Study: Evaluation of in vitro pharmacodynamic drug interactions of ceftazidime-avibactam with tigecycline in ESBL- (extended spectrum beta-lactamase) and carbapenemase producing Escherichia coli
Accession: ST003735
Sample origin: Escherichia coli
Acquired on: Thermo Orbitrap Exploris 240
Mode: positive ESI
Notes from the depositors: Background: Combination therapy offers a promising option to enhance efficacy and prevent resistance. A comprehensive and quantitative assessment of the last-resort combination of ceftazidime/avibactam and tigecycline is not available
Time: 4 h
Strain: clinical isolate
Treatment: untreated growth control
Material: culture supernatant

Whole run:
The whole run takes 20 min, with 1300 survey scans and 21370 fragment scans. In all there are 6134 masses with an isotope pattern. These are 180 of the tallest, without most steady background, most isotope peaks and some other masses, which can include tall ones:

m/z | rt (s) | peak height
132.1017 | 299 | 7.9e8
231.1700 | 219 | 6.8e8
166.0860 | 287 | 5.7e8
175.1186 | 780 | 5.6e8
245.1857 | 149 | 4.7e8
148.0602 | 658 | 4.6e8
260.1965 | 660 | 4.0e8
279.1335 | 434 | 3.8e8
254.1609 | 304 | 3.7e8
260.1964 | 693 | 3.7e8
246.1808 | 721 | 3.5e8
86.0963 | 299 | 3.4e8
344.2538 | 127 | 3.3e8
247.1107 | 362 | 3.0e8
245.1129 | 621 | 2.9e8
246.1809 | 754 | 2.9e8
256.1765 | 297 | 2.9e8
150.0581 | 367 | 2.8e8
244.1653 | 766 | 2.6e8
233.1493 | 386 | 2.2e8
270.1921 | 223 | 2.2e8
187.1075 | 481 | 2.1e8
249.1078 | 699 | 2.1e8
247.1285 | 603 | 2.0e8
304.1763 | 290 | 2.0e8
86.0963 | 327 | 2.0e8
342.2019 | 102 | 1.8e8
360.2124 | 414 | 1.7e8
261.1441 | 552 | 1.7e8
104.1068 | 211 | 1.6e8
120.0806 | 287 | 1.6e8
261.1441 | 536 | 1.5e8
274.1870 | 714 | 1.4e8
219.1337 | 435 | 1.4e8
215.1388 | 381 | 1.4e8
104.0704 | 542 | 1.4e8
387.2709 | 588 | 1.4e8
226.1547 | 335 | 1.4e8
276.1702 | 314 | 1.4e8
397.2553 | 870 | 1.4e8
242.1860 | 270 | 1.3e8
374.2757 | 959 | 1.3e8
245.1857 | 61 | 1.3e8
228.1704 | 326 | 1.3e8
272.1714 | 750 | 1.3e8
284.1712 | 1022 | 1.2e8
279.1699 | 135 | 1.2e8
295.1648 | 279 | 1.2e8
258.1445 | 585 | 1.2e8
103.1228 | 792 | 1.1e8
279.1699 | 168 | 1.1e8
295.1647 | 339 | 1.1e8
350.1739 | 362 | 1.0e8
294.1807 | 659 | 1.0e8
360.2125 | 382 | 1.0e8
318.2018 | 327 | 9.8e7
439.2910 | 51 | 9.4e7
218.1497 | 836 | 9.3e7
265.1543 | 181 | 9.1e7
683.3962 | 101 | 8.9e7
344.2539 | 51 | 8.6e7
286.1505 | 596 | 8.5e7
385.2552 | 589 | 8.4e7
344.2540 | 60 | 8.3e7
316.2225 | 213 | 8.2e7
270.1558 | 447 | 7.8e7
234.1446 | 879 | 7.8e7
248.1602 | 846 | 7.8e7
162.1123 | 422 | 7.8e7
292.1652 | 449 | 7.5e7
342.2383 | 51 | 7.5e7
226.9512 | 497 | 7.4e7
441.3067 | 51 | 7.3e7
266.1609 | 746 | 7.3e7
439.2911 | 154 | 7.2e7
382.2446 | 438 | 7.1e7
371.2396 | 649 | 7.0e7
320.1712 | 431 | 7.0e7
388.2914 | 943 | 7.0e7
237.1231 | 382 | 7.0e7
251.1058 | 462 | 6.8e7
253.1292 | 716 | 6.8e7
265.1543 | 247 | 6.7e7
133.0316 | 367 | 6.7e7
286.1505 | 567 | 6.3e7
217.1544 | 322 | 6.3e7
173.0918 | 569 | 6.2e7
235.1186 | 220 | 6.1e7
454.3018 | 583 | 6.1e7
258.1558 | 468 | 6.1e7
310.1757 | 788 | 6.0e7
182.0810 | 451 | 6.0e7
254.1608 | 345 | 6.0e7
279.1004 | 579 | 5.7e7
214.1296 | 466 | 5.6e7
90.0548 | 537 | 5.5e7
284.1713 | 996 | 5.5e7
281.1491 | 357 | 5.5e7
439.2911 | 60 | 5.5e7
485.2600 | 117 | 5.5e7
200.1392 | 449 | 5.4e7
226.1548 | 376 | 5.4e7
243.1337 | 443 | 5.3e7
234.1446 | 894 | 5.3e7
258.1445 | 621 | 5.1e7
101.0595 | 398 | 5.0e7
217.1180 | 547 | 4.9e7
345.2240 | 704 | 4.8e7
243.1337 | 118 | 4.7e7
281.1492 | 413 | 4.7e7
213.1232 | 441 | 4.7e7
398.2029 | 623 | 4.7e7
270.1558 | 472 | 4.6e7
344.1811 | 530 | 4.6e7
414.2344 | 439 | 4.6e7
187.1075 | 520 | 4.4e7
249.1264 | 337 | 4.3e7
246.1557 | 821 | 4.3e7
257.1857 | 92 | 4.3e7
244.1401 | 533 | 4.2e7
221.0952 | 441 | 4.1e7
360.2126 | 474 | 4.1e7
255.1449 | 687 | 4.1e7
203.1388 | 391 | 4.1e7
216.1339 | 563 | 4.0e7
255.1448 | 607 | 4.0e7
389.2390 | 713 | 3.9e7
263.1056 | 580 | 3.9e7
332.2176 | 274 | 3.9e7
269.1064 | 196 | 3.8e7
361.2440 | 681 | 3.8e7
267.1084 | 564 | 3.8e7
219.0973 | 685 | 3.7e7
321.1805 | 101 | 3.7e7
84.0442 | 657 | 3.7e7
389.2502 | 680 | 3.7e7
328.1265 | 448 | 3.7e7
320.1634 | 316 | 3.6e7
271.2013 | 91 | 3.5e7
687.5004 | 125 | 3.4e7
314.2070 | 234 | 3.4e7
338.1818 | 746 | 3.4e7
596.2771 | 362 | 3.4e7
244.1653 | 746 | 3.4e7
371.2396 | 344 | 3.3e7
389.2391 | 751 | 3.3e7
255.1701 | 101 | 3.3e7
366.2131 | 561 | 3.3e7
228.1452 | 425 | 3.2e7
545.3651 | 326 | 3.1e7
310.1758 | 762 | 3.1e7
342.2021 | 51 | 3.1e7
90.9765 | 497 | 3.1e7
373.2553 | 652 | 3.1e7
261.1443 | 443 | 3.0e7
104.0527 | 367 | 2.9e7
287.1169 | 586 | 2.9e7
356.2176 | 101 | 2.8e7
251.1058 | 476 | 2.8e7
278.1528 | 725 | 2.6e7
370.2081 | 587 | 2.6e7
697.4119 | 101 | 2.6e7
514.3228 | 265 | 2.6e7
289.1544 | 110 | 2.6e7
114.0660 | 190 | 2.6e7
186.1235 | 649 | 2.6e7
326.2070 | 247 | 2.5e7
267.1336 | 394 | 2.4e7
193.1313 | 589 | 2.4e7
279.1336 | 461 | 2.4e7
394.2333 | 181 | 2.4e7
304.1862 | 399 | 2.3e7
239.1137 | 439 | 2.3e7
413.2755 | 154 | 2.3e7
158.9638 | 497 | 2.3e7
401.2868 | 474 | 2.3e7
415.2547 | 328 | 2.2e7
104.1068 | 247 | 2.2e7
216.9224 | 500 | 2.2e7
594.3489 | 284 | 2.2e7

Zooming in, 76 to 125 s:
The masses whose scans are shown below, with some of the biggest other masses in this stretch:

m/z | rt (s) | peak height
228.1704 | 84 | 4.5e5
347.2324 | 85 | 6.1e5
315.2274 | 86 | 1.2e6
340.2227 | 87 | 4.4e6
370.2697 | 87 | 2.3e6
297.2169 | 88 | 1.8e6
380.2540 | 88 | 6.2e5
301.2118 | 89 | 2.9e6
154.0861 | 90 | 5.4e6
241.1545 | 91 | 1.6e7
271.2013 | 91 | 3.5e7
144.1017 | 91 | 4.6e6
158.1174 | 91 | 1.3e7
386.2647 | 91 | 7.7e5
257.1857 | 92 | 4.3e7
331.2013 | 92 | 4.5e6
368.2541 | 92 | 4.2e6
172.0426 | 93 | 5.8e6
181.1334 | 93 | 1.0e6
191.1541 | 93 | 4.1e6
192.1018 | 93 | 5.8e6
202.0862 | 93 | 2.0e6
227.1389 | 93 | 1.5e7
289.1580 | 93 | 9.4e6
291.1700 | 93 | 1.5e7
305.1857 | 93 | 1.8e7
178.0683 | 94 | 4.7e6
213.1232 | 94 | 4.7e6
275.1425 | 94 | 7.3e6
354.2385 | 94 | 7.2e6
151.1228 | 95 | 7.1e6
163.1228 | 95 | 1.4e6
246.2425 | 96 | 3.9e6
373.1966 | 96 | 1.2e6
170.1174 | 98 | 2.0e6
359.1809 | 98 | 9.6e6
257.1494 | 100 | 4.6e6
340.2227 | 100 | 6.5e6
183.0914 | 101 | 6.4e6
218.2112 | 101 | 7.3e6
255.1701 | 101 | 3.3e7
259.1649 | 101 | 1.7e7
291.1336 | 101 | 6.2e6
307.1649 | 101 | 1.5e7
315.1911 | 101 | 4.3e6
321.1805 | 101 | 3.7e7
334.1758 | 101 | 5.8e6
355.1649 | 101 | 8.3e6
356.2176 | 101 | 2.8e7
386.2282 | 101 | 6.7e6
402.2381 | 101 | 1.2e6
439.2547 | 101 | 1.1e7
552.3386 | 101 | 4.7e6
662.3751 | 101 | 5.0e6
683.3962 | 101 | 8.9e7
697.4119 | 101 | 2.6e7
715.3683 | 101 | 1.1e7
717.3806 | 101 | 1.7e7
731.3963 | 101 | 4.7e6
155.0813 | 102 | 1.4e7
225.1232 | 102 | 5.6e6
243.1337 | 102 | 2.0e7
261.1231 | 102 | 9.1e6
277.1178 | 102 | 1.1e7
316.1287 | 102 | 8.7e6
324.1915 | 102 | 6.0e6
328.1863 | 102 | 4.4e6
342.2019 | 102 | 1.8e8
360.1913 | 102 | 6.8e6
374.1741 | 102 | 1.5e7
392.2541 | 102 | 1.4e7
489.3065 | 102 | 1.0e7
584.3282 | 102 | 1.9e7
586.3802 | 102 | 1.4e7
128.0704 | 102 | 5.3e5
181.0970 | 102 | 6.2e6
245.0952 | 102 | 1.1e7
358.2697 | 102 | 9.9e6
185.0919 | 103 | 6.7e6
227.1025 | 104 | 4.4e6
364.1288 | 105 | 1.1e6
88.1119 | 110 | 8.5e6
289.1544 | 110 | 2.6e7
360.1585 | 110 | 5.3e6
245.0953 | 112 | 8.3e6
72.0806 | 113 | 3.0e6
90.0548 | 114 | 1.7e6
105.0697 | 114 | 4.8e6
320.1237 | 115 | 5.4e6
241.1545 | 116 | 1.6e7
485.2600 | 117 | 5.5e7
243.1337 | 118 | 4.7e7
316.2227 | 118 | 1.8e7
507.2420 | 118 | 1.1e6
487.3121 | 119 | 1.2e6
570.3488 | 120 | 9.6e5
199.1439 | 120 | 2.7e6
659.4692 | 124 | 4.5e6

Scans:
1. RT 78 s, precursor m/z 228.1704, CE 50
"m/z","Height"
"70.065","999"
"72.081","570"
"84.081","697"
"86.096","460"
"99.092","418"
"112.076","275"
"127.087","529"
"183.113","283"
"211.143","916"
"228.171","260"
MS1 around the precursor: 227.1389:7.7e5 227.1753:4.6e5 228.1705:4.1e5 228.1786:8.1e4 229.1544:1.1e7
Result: The ion is C11H22N3O2+.
Ranked candidates for C11H21N3O2 [M+H]+:
CC(C)CC1NC(=O)C(CCCN)NC1=O (in silico) 0.07
3-(4-aminobutyl)-6-propan-2-ylpiperazine-2,5-dione, CC(C)C1NC(=O)C(CCCCN)NC1=O (in silico) 0.04
none of these 0.89
Peaks:
70.065: C4H8N+ (C7H14N2O2 lost)
72.081: C4H10N+ (C7H12N2O2 lost)
84.081: C5H10N+ (C6H12N2O2 lost)
86.096: C5H12N+ (C6H10N2O2 lost)
99.092: C5H11N2+ (C6H11NO2 lost)
112.076: C6H10NO+ (C5H12N2O lost)
127.087: C6H11N2O+ (C5H11NO lost)
183.113: C9H15N2O2+ (C2H7N lost)
211.143: C11H19N2O2+ (NH3 lost)
228.171: C11H22N3O2+ (precursor)

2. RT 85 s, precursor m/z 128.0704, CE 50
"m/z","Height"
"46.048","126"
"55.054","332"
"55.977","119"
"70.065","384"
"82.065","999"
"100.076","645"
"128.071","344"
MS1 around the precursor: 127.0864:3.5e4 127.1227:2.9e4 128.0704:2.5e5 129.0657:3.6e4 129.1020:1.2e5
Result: The ion is C6H10NO2+.
Ranked candidates for C6H9NO2 [M+H]+:
5,6,7,7a-tetrahydro-3H-pyrrolo[1,2-c][1,3]oxazol-1-one, O=C1OCN2CCCC12 0.21
none of these 0.79
Peaks:
55.054: C4H7+ (C2H3NO2 lost)
70.065: C4H8N+ (C2H2O2 lost)
82.065: C5H8N+ (CH2O2 lost)
100.076: C5H10NO+ (CO lost)
128.071: C6H10NO2+ (precursor)

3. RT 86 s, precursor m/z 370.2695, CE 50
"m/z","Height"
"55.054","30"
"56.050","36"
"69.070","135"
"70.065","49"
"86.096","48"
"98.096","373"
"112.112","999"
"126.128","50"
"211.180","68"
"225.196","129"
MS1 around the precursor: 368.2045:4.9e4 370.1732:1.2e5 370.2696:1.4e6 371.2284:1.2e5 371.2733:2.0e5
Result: Ion C19H36N3O4+, likely [M+H]+ of C19H35N3O4; structure open.
Peaks:
69.070: C5H9+
70.065: C4H8N+
86.096: C5H12N+
98.096: C6H12N+
112.112: C7H14N+
126.128: C8H16N+
211.180: C12H23N2O+ (C7H13NO3 lost)
225.196: C13H25N2O+ (C6H11NO3 lost)

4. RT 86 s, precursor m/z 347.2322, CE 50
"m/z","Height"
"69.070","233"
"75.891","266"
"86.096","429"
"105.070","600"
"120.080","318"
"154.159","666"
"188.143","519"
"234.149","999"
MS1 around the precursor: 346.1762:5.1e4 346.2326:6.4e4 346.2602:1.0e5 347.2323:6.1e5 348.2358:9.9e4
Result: The ion is C20H31N2O3+.
Peaks:
69.070: C5H9+
86.096: C5H12N+
105.070: C8H9+
120.080: C8H10N+
154.159: C10H20N+ (C10H11NO3 lost)
188.143: C13H18N+ (C7H13NO3 lost)
234.149: C14H20NO2+ (C6H11NO lost)

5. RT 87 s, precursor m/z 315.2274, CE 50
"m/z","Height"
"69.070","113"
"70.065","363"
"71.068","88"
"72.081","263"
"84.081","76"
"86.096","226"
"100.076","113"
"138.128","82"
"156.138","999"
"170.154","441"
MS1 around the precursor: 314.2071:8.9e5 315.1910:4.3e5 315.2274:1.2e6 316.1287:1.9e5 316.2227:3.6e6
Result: Ion C16H31N2O4+, likely [M+H]+ of C16H30N2O4; structure open.
Peaks:
69.070: C5H9+
70.065: C4H8N+
72.081: C4H10N+
84.081: C5H10N+
86.096: C5H12N+
100.076: C5H10NO+
138.128: C9H16N+ (C7H15NO4 lost)
156.138: C9H18NO+ (C7H13NO3 lost)
170.154: C10H20NO+ (C6H11NO3 lost)

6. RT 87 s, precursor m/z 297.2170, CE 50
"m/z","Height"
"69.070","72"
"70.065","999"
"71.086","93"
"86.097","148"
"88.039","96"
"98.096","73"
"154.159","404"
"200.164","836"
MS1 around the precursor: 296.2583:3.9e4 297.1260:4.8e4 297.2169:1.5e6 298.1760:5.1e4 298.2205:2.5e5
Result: The ion is C16H29N2O3+.
Peaks:
69.070: C5H9+
70.065: C4H8N+
71.086: C5H11+
86.097: C5H12N+
88.039: C3H6NO2+
98.096: C6H12N+ (C10H17NO3 lost)
154.159: C10H20N+ (C6H9NO3 lost)
200.164: C11H22NO2+ (C5H7NO lost)

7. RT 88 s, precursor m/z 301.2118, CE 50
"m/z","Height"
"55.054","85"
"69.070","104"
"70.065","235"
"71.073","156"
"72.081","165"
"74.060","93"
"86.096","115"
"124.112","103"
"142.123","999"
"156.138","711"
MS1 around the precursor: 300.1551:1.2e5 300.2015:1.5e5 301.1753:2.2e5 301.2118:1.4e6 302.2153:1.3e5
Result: Ion C15H29N2O4+, likely [M+H]+ of C15H28N2O4; structure open. Likely class: Carboxylic acids and derivatives.
Peaks:
55.054: C4H7+
69.070: C5H9+
70.065: C4H8N+
72.081: C4H10N+
74.060: C3H8NO+
86.096: C5H12N+
124.112: C8H14N+ (C7H15NO4 lost)
142.123: C8H16NO+ (C7H13NO3 lost)
156.138: C9H18NO+ (C6H11NO3 lost)

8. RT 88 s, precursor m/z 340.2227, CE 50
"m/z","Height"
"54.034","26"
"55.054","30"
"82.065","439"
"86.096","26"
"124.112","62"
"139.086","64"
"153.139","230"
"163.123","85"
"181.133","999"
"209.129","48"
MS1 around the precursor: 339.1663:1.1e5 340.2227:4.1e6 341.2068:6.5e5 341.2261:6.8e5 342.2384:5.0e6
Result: Tentative composition C17H30N3O4+.
Peaks:
82.065: C5H8N+
124.112: C8H14N+
139.086: C7H11N2O+
153.139: C9H17N2+ (C8H13NO4 lost)
163.123: C10H15N2+ (C7H15NO4 lost)
181.133: C10H17N2O+ (C7H13NO3 lost)
209.129: C11H17N2O2+ (C6H13NO2 lost)

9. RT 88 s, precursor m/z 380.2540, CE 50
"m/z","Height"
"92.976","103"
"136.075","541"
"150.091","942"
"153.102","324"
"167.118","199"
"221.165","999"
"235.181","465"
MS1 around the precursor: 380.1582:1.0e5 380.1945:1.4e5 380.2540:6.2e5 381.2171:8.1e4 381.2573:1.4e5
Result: Tentative composition C20H34N3O4+.
Peaks:
136.075: C8H10NO+
150.091: C9H12NO+
153.102: C8H13N2O+
167.118: C9H15N2O+
221.165: C13H21N2O+ (C7H13NO3 lost)
235.181: C14H23N2O+ (C6H11NO3 lost)

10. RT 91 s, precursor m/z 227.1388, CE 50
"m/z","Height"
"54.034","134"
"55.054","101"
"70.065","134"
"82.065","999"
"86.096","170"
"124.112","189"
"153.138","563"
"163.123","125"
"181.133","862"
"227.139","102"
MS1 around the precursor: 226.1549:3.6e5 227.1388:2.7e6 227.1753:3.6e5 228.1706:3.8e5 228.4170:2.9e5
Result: Ion C11H19N2O3+, likely [M+H]+ of C11H18N2O3; structure open.
Ranked candidates for C11H18N2O3 [M+H]+:
CC(C)C(NC(=O)C1=NCCCC1)C(=O)O (in silico) 0.17
none of these 0.83
Peaks:
54.034: C3H4N+ (C8H15NO3 lost)
55.054: C4H7+ (C7H12N2O3 lost)
70.065: C4H8N+ (C7H11NO3 lost)
82.065: C5H8N+ (C6H11NO3 lost)
86.096: C5H12N+ (C6H7NO3 lost)
124.112: C8H14N+ (C3H5NO3 lost)
153.138: C9H17N2+ (C2H2O3 lost)
163.123: C10H15N2+ (CH2O2 + H2O lost)
181.133: C10H17N2O+ (CH2O2 lost)
227.139: C11H19N2O3+ (precursor)

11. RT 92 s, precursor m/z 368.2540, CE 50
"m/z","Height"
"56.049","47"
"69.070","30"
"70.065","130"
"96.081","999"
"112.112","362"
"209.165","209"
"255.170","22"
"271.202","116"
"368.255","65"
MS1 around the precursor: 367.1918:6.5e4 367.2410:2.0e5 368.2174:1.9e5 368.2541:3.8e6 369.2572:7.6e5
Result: Ion C19H34N3O4+, likely [M+H]+ of C19H33N3O4; structure open. Likely class: Carboxylic acids and derivatives.
Peaks:
56.049: C3H6N+
70.065: C4H8N+
96.081: C6H10N+
112.112: C7H14N+
209.165: C12H21N2O+ (C7H13NO3 lost)
271.202: C14H27N2O3+ (C5H7NO lost)
368.255: C19H34N3O4+ (precursor)

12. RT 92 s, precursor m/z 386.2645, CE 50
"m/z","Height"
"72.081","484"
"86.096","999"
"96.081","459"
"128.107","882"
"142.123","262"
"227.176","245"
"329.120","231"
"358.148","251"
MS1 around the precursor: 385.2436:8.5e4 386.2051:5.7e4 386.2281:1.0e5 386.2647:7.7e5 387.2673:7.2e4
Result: Ion C19H36N3O5+, likely [M+H]+ of C19H35N3O5; structure open.
Peaks:
72.081: C4H10N+
86.096: C5H12N+
96.081: C6H10N+
128.107: C7H14NO+
142.123: C8H16NO+
227.176: C12H23N2O2+ (C7H13NO3 lost)

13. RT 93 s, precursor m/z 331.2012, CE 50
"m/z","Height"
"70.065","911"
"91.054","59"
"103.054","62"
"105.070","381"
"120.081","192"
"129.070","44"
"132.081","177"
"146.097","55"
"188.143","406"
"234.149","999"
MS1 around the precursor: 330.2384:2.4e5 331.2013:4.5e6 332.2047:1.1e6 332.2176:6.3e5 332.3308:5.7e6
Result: The ion is C19H27N2O3+.
Peaks:
70.065: C4H8N+
91.054: C7H7+
103.054: C8H7+
105.070: C8H9+
120.081: C8H10N+
129.070: C10H9+
132.081: C9H10N+ (C10H17NO3 lost)
146.097: C10H12N+ (C9H15NO3 lost)
188.143: C13H18N+ (C6H9NO3 lost)
234.149: C14H20NO2+ (C5H7NO lost)

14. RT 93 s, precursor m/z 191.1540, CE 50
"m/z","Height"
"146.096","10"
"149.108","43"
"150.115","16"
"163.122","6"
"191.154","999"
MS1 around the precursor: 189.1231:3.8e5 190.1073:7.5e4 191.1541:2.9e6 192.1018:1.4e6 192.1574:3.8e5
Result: The ion is C12H19N2+.
Peaks:
146.096: C10H12N+ (C2H7N lost)
149.108: C9H13N2+ (C3H6 lost)
150.115: C9H14N2+•
163.122: C10H15N2+ (C2H4 lost)
191.154: C12H19N2+ (precursor)

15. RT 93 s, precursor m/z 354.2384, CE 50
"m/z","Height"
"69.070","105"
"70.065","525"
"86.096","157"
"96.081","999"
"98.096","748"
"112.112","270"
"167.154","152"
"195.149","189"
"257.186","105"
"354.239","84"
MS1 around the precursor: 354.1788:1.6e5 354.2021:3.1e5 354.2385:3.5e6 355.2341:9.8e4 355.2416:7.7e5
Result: Ion C18H32N3O4+, likely [M+H]+ of C18H31N3O4; structure open.
Peaks:
69.070: C5H9+
70.065: C4H8N+
86.096: C5H12N+
96.081: C6H10N+
98.096: C6H12N+
112.112: C7H14N+
167.154: C10H19N2+ (C8H13NO4 lost)
195.149: C11H19N2O+ (C7H13NO3 lost)
257.186: C13H25N2O3+ (C5H7NO lost)
354.239: C18H32N3O4+ (precursor)

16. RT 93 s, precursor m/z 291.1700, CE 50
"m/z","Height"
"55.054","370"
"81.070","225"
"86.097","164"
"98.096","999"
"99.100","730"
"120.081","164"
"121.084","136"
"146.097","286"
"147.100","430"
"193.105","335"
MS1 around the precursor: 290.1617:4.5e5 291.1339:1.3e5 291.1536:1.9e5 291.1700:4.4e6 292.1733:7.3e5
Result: Ion C16H23N2O3+, likely [M+H]+ of C16H22N2O3; structure open.
Peaks:
55.054: C4H7+
81.070: C6H9+
86.097: C5H12N+
98.096: C6H12N+ (C10H11NO3 lost)
120.081: C8H10N+ (C8H13NO3 lost)
146.097: C10H12N+ (C6H11NO3 lost)

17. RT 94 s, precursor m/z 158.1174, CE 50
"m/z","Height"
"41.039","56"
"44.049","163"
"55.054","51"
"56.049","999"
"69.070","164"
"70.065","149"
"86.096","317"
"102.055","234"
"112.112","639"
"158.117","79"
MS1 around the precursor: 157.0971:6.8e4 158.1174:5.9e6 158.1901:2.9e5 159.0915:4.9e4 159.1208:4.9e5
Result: Level 3: related to the [M+H]+ ion of 2-methyl-2-(piperidin-1-yl)propanoic acid, CC(C)(C(=O)O)N1CCCCC1, with -CH2 (-14.0157 Da). (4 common, 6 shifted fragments) Likely C8H15NO2, observed as [M+H]+. Most simply one CH2 fewer (demethylated form or lower homolog), position undetermined. The formula is firmer than the structure.
Peaks:
41.039: C3H5+ (C5H11NO2 lost)
44.049: C2H6N+ (C6H10O2 lost)
55.054: C4H7+ (C4H9NO2 lost)
56.049: C3H6N+ (C5H10O2 lost)
69.070: C5H9+ (C3H7NO2 lost)
70.065: C4H8N+ (C4H8O2 lost)
86.096: C5H12N+ (C3H4O2 lost)
112.112: C7H14N+ (CH2O2 lost)
158.117: C8H16NO2+ (precursor)

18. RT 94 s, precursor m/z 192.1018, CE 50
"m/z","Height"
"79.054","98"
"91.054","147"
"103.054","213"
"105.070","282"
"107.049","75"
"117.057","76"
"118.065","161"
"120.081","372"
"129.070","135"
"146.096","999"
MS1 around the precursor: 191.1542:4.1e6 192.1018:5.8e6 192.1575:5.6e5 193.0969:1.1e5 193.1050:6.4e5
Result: The ion is C11H14NO2+.
Peaks:
79.054: C6H7+ (C5H7NO2 lost)
91.054: C7H7+ (C4H7NO2 lost)
103.054: C8H7+ (C3H7NO2 lost)
105.070: C8H9+ (C3H5NO2 lost)
107.049: C7H7O+ (C4H7NO lost)
118.065: C8H8N+ (C3H6O2 lost)
120.081: C8H10N+ (C3H4O2 lost)
129.070: C10H9+ (CH5NO2 lost)
146.096: C10H12N+ (CH2O2 lost)

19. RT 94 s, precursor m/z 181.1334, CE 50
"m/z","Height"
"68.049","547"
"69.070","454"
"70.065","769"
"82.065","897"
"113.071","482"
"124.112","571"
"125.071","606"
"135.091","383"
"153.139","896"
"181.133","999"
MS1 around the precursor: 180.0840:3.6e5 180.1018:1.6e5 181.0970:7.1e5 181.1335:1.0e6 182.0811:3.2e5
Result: Elutes with scan 10, whose fragments include this mass, so it may be a piece formed before the scan. From this scan alone: The ion is C10H17N2O+. May be an in-source fragment.
Peaks:
68.049: C4H6N+ (C6H11NO lost)
69.070: C5H9+ (C5H8N2O lost)
70.065: C4H8N+ (C6H9NO lost)
82.065: C5H8N+ (C5H9NO lost)
113.071: C5H9N2O+ (C5H8 lost)
124.112: C8H14N+ (C2H3NO lost)
125.071: C6H9N2O+ (C4H8 lost)
135.091: C8H11N2+ (C2H6O lost)
153.139: C9H17N2+ (CO lost)
181.133: C10H17N2O+ (precursor)

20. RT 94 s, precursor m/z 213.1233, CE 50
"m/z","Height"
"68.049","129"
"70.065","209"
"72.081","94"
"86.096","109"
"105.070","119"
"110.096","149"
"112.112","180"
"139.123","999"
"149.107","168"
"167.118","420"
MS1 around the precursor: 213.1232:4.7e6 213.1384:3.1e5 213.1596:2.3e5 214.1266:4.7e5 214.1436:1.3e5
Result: Ion C10H17N2O3+, likely [M+H]+ of C10H16N2O3; structure open. Likely class: Carboxylic acids and derivatives.
Ranked candidates for C10H16N2O3 [M+H]+:
staphyloamide B, CC(C)C1NC(=O)C2(O)CCCN2C1=O 0.08
CC(C)C(NC(=O)C1=NCCC1)C(=O)O (in silico) 0.04
none of these 0.88
Peaks:
68.049: C4H6N+ (C6H11NO3 lost)
70.065: C4H8N+ (C6H9NO3 lost)
72.081: C4H10N+ (C6H7NO3 lost)
86.096: C5H12N+ (C5H5NO3 lost)
105.070: C8H9+ (C2H8N2O3 lost)
110.096: C7H12N+ (C3H5NO3 lost)
112.112: C7H14N+ (C3H3NO3 lost)
139.123: C8H15N2+ (C2H2O3 lost)
149.107: C9H13N2+ (CH2O2 + H2O lost)
167.118: C9H15N2O+ (CH2O2 lost)

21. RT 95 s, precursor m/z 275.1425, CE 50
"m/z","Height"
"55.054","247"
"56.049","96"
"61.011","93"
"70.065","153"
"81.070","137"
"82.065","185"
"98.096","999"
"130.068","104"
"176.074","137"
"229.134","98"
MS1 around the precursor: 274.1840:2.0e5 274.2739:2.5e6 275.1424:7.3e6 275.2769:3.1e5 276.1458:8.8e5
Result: Ion C12H23N2O3S+, likely [M+H]+ of C12H22N2O3S; structure open. Likely class: Carboxylic acids and derivatives.
Peaks:
55.054: C4H7+
56.049: C3H6N+
61.011: C2H5S+
70.065: C4H8N+
81.070: C6H9+ (C6H14N2O3S lost)
82.065: C5H8N+ (C7H15NO3S lost)
98.096: C6H12N+ (C6H11NO3S lost)
130.068: C6H12NS+ (C6H11NO3 lost)
176.074: C7H14NO2S+ (C5H9NO lost)

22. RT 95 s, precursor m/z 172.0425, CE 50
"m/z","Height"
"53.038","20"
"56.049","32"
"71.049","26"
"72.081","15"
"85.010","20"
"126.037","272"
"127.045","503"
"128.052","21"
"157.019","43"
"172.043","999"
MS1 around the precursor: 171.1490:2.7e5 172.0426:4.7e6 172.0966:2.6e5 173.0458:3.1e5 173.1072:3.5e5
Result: Ion C7H10NO2S+, likely [M+H]+ of C7H9NO2S; structure open.
Peaks:
56.049: C3H6N+ (C4H4O2S lost)
71.049: C4H7O+ (C3H3NOS lost)
126.037: C6H8NS+ (CH2O2 lost)
128.052: C6H10NS+ (CO2 lost)
172.043: C7H10NO2S+ (precursor)

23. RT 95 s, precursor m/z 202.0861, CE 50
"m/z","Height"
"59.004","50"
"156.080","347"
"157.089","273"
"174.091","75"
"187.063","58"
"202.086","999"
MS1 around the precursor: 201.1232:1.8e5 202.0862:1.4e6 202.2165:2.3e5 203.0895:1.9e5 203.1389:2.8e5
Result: Ion C12H12NO2+, likely [M+H]+ of C12H11NO2; structure open.
Ranked candidates for C12H11NO2 [M+H]+:
2-quinolin-6-ylpropanoic acid, CC(C(=O)O)c1ccc2ncccc2c1 0.15
none of these 0.85
Peaks:
156.080: C11H10N+ (CH2O2 lost)
157.089: C11H11N+•
174.091: C11H12NO+ (CO lost)
187.063: C11H9NO2+•
202.086: C12H12NO2+ (precursor)

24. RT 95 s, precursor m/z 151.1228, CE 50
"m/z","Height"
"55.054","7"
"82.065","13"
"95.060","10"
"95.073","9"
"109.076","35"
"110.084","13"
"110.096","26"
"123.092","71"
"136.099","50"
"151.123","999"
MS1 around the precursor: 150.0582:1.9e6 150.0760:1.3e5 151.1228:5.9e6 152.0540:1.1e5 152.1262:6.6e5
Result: The ion is C9H15N2+.
Peaks:
55.054: C4H7+ (C5H8N2 lost)
82.065: C5H8N+ (C4H7N lost)
95.060: C5H7N2+ (C4H8 lost)
109.076: C6H9N2+ (C3H6 lost)
110.096: C7H12N+ (C2H3N lost)
123.092: C7H11N2+ (C2H4 lost)
136.099: C8H12N2+•
151.123: C9H15N2+ (precursor)

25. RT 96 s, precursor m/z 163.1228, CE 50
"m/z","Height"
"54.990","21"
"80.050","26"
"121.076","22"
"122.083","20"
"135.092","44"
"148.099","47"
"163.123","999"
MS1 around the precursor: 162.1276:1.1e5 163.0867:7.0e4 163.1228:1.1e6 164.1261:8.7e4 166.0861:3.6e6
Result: The ion is C10H15N2+.
Peaks:
80.050: C5H6N+ (C5H9N lost)
121.076: C7H9N2+ (C3H6 lost)
122.083: C7H10N2+•
135.092: C8H11N2+ (C2H4 lost)
148.099: C9H12N2+•
163.123: C10H15N2+ (precursor)

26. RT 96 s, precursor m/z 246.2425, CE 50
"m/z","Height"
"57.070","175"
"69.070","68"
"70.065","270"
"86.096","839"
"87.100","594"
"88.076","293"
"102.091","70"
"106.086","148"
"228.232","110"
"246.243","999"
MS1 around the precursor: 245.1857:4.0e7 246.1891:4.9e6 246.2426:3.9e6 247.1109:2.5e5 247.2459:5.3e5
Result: The ion is C14H32NO2+.
Peaks:
57.070: C4H9+ (C10H23NO2 lost)
69.070: C5H9+
228.232: C14H30NO+ (H2O lost)
246.243: C14H32NO2+ (precursor)

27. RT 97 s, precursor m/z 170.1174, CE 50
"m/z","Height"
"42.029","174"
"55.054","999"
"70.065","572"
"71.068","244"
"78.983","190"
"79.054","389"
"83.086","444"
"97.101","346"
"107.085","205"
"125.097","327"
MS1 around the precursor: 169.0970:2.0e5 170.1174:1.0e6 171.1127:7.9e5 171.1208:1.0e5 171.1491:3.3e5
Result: The ion is C9H16NO2+.
Peaks:
55.054: C4H7+ (C5H9NO2 lost)
70.065: C4H8N+ (C5H8O2 lost)
79.054: C6H7+ (C3H9NO2 lost)
83.086: C6H11+ (C3H5NO2 lost)
97.101: C7H13+ (C2H3NO2 lost)
107.085: C8H11+ (CH5NO2 lost)
125.097: C8H13O+ (CH3NO lost)

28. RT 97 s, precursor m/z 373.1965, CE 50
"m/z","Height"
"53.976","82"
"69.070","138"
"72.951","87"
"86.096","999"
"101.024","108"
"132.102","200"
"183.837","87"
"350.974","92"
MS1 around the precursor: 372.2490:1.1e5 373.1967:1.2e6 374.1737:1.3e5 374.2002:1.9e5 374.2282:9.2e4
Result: Ion C17H29N2O7+, likely [M+H]+ of C17H28N2O7; structure open.
Peaks:
69.070: C5H9+
86.096: C5H12N+
101.024: C4H5O3+
132.102: C6H14NO2+

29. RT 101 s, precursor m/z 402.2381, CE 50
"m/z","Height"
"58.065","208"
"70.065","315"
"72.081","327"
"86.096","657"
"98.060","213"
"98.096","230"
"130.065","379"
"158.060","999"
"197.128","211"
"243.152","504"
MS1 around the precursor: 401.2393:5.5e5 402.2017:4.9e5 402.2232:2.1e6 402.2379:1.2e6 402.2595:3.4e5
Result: Low-mass fragments fit 130.065 C9H8N+, 98.096 C6H12N+, 98.060 C5H8NO+, 86.096 C5H12N+, 72.081 C4H10N+, 70.065 C4H8N+, 58.065 C3H8N+. Often a marker: 130.065 (indole methylene), 70.065 (proline immonium); isomers are possible. No formula scored well. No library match. The spectrum may be mixed.

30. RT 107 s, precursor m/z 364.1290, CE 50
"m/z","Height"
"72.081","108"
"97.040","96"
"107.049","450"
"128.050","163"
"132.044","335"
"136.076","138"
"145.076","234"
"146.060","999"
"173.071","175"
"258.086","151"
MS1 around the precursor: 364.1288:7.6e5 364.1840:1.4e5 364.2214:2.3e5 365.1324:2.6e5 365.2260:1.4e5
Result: Ion C20H18N3O4+, likely [M+H]+ of C20H17N3O4; structure open.
Peaks:
72.081: C4H10N+
97.040: C4H5N2O+
107.049: C7H7O+
128.050: C9H6N+
132.044: C8H6NO+
136.076: C8H10NO+
145.076: C9H9N2+
146.060: C9H8NO+
173.071: C10H9N2O+ (C10H9NO3 lost)
258.086: C13H12N3O3+ (C7H6O lost)

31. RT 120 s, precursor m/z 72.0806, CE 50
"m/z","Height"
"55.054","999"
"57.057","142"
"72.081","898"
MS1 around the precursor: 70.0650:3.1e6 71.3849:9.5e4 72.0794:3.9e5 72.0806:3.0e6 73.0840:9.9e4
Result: The ion is C4H10N+.
Peaks:
55.054: C4H7+ (NH3 lost)
72.081: C4H10N+ (precursor)

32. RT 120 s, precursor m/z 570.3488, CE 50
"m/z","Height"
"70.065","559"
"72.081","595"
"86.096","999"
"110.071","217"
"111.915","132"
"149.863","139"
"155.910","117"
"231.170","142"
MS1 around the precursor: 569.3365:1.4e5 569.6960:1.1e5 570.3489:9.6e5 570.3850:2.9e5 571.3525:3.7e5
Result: Tentative composition C27H48N5O8+.
Peaks:
70.065: C4H8N+
72.081: C4H10N+
86.096: C5H12N+
110.071: C5H8N3+
231.170: C11H23N2O3+

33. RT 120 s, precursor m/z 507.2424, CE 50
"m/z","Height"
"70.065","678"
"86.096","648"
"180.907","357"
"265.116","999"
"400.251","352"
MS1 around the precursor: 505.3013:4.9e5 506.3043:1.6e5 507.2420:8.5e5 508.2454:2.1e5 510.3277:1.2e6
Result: The ion is C22H36N4NaO8+. This ion alone may not settle the call.
Peaks:
70.065: C4H8N+
86.096: C5H12N+
265.116: C11H18N2NaO4+

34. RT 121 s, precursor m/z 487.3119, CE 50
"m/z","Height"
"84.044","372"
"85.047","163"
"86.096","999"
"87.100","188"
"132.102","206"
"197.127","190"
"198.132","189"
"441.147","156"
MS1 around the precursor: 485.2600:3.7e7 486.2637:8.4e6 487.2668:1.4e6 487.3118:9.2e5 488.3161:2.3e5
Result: Ion C23H43N4O7+, likely [M+H]+ of C23H42N4O7; structure open. The spectrum may be mixed.
Peaks:
84.044: C4H6NO+
86.096: C5H12N+
132.102: C6H14NO2+
197.127: C10H17N2O2+

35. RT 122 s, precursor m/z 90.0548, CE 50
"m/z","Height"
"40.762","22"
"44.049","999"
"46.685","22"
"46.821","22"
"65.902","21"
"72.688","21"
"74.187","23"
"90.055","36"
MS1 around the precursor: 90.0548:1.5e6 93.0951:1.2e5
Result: The ion is C3H8NO2+. A better scan would help confirm this.
Ranked candidates for C3H7NO2 [M+H]+:
Alanine, CC(N)C(=O)O 0.10
Sarcosine, CNCC(=O)O 0.03
none of these 0.87
Peaks:
44.049: C2H6N+ (CH2O2 lost)
90.055: C3H8NO2+ (precursor)

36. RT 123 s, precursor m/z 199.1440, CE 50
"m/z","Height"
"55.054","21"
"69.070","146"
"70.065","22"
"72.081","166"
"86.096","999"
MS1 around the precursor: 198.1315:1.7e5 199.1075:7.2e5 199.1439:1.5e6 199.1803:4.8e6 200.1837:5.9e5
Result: Ion C10H19N2O2+, likely [M+H]+ of C10H18N2O2; structure open. Likely class: Carboxylic acids and derivatives. The spectrum may be mixed.
Ranked candidates for C10H18N2O2 [M+H]+:
6-butan-2-yl-3,3-dimethylpiperazine-2,5-dione, CCC(C)C1NC(=O)C(C)(C)NC1=O 0.06
CCC(C)C(N)C(=O)N1CCCC1=O (in silico) 0.06
3,3,6-triethylpiperazine-2,5-dione, CCC1NC(=O)C(CC)(CC)NC1=O 0.05
3-butan-2-yl-6-ethylpiperazine-2,5-dione, CCC1NC(=O)C(C(C)CC)NC1=O (in silico) 0.05
3,3-diethyl-6,6-dimethylpiperazine-2,5-dione, CCC1(CC)NC(=O)C(C)(C)NC1=O 0.04
none of these 0.74
Peaks:
69.070: C5H9+ (C5H10N2O2 lost)
72.081: C4H10N+ (C6H9NO2 lost)
86.096: C5H12N+ (C5H7NO2 lost)

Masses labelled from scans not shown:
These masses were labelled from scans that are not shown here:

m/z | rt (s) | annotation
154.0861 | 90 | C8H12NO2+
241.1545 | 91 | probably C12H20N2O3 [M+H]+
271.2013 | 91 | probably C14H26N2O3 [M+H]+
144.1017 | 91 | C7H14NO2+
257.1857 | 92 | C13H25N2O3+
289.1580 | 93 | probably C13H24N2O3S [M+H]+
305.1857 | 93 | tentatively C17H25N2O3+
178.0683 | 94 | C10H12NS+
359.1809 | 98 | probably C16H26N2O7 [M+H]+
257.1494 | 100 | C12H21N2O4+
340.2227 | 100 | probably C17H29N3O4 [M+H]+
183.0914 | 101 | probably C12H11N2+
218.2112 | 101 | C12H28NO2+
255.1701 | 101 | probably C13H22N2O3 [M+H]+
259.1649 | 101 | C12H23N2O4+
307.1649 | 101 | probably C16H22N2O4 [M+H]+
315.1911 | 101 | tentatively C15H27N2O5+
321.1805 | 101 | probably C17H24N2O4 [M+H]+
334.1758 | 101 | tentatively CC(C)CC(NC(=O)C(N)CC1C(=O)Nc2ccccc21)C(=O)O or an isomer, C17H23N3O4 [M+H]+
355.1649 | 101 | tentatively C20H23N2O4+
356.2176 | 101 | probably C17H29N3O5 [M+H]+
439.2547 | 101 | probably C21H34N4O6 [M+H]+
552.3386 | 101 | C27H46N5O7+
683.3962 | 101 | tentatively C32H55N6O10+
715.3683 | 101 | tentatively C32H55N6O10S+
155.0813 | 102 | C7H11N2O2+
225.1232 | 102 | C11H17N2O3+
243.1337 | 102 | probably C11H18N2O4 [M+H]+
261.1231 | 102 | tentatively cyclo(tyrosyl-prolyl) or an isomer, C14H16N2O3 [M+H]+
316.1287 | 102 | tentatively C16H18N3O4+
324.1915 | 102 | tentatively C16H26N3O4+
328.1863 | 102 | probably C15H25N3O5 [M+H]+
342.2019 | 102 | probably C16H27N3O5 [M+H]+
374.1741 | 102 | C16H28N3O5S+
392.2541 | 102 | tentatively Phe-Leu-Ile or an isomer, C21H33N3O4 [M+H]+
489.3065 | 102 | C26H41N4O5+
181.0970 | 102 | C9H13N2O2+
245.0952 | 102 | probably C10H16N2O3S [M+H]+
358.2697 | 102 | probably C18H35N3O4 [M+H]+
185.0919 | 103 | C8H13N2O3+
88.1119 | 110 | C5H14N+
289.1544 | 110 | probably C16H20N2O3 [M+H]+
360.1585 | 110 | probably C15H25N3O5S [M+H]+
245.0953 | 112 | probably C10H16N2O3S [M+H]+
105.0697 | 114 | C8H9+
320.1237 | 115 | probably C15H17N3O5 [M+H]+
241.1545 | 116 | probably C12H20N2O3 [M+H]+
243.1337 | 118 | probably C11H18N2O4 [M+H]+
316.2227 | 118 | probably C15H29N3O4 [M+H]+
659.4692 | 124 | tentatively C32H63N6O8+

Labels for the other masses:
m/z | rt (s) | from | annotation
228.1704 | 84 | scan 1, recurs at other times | C11H22N3O2+ (perhaps background, or a peak's tail)
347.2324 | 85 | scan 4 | C20H31N2O3+
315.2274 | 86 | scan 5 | probably C16H30N2O4 [M+H]+
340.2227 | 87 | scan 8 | tentatively C17H30N3O4+
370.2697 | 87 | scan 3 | probably C19H35N3O4 [M+H]+
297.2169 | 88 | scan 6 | C16H29N2O3+
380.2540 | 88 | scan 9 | tentatively C20H34N3O4+
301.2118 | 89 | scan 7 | probably C15H28N2O4 [M+H]+
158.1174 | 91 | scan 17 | probably C8H15NO2 [M+H]+
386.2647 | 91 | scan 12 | probably C19H35N3O5 [M+H]+
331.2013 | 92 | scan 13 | C19H27N2O3+
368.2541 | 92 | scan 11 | probably C19H33N3O4 [M+H]+
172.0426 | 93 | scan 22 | probably C7H9NO2S [M+H]+
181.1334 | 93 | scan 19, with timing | C10H17N2O+, probably an in-source fragment of the molecule that gives 227.1389 (C11H18N2O3)
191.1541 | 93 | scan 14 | C12H19N2+
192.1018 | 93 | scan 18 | C11H14NO2+
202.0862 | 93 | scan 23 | probably C12H11NO2 [M+H]+
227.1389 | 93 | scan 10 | probably C11H18N2O3 [M+H]+
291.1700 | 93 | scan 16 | probably C16H22N2O3 [M+H]+
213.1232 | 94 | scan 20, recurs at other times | probably C10H16N2O3 [M+H]+ (perhaps background, or a peak's tail)
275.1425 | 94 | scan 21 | probably C12H22N2O3S [M+H]+
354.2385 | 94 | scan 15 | probably C18H31N3O4 [M+H]+
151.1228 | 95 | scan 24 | C9H15N2+
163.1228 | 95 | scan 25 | C10H15N2+
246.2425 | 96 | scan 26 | C14H32NO2+
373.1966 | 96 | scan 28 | probably C17H28N2O7 [M+H]+
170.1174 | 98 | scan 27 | C9H16NO2+
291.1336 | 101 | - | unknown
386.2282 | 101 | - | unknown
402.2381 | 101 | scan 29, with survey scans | probably an isotope peak of 400.2439
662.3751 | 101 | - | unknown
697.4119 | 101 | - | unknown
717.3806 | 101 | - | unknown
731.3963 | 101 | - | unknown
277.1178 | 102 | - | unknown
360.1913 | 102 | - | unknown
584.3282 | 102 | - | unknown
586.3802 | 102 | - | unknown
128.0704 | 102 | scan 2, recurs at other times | C6H10NO2+ (perhaps background, or a peak's tail)
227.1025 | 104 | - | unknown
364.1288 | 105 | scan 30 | probably C20H17N3O4 [M+H]+
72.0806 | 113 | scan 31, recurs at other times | C4H10N+ (perhaps background, or a peak's tail)
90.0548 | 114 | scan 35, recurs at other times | probably C3H8NO2+ (perhaps background, or a peak's tail)
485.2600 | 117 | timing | probably [2M+H]+ of the molecule that gives 243.1337 (C11H18N2O4)
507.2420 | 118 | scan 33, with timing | probably [2M+Na]+ of the molecule that gives 243.1337 (C11H18N2O4)
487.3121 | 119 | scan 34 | probably C23H42N4O7 [M+H]+ (the spectrum may be mixed)
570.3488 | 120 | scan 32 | tentatively C27H48N5O8+
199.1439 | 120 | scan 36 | probably C10H18N2O2 [M+H]+ (the spectrum may be mixed)

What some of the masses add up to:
- At 93 s, 2 masses probably come from one molecule, C11H18N2O3: 227.1389 [M+H]+ and 181.1334 fragment.
- At 118 s, 3 masses probably come from one molecule, C11H18N2O4: 243.1337 [M+H]+, 485.2600 [2M+H]+ and 507.2420 [2M+Na]+.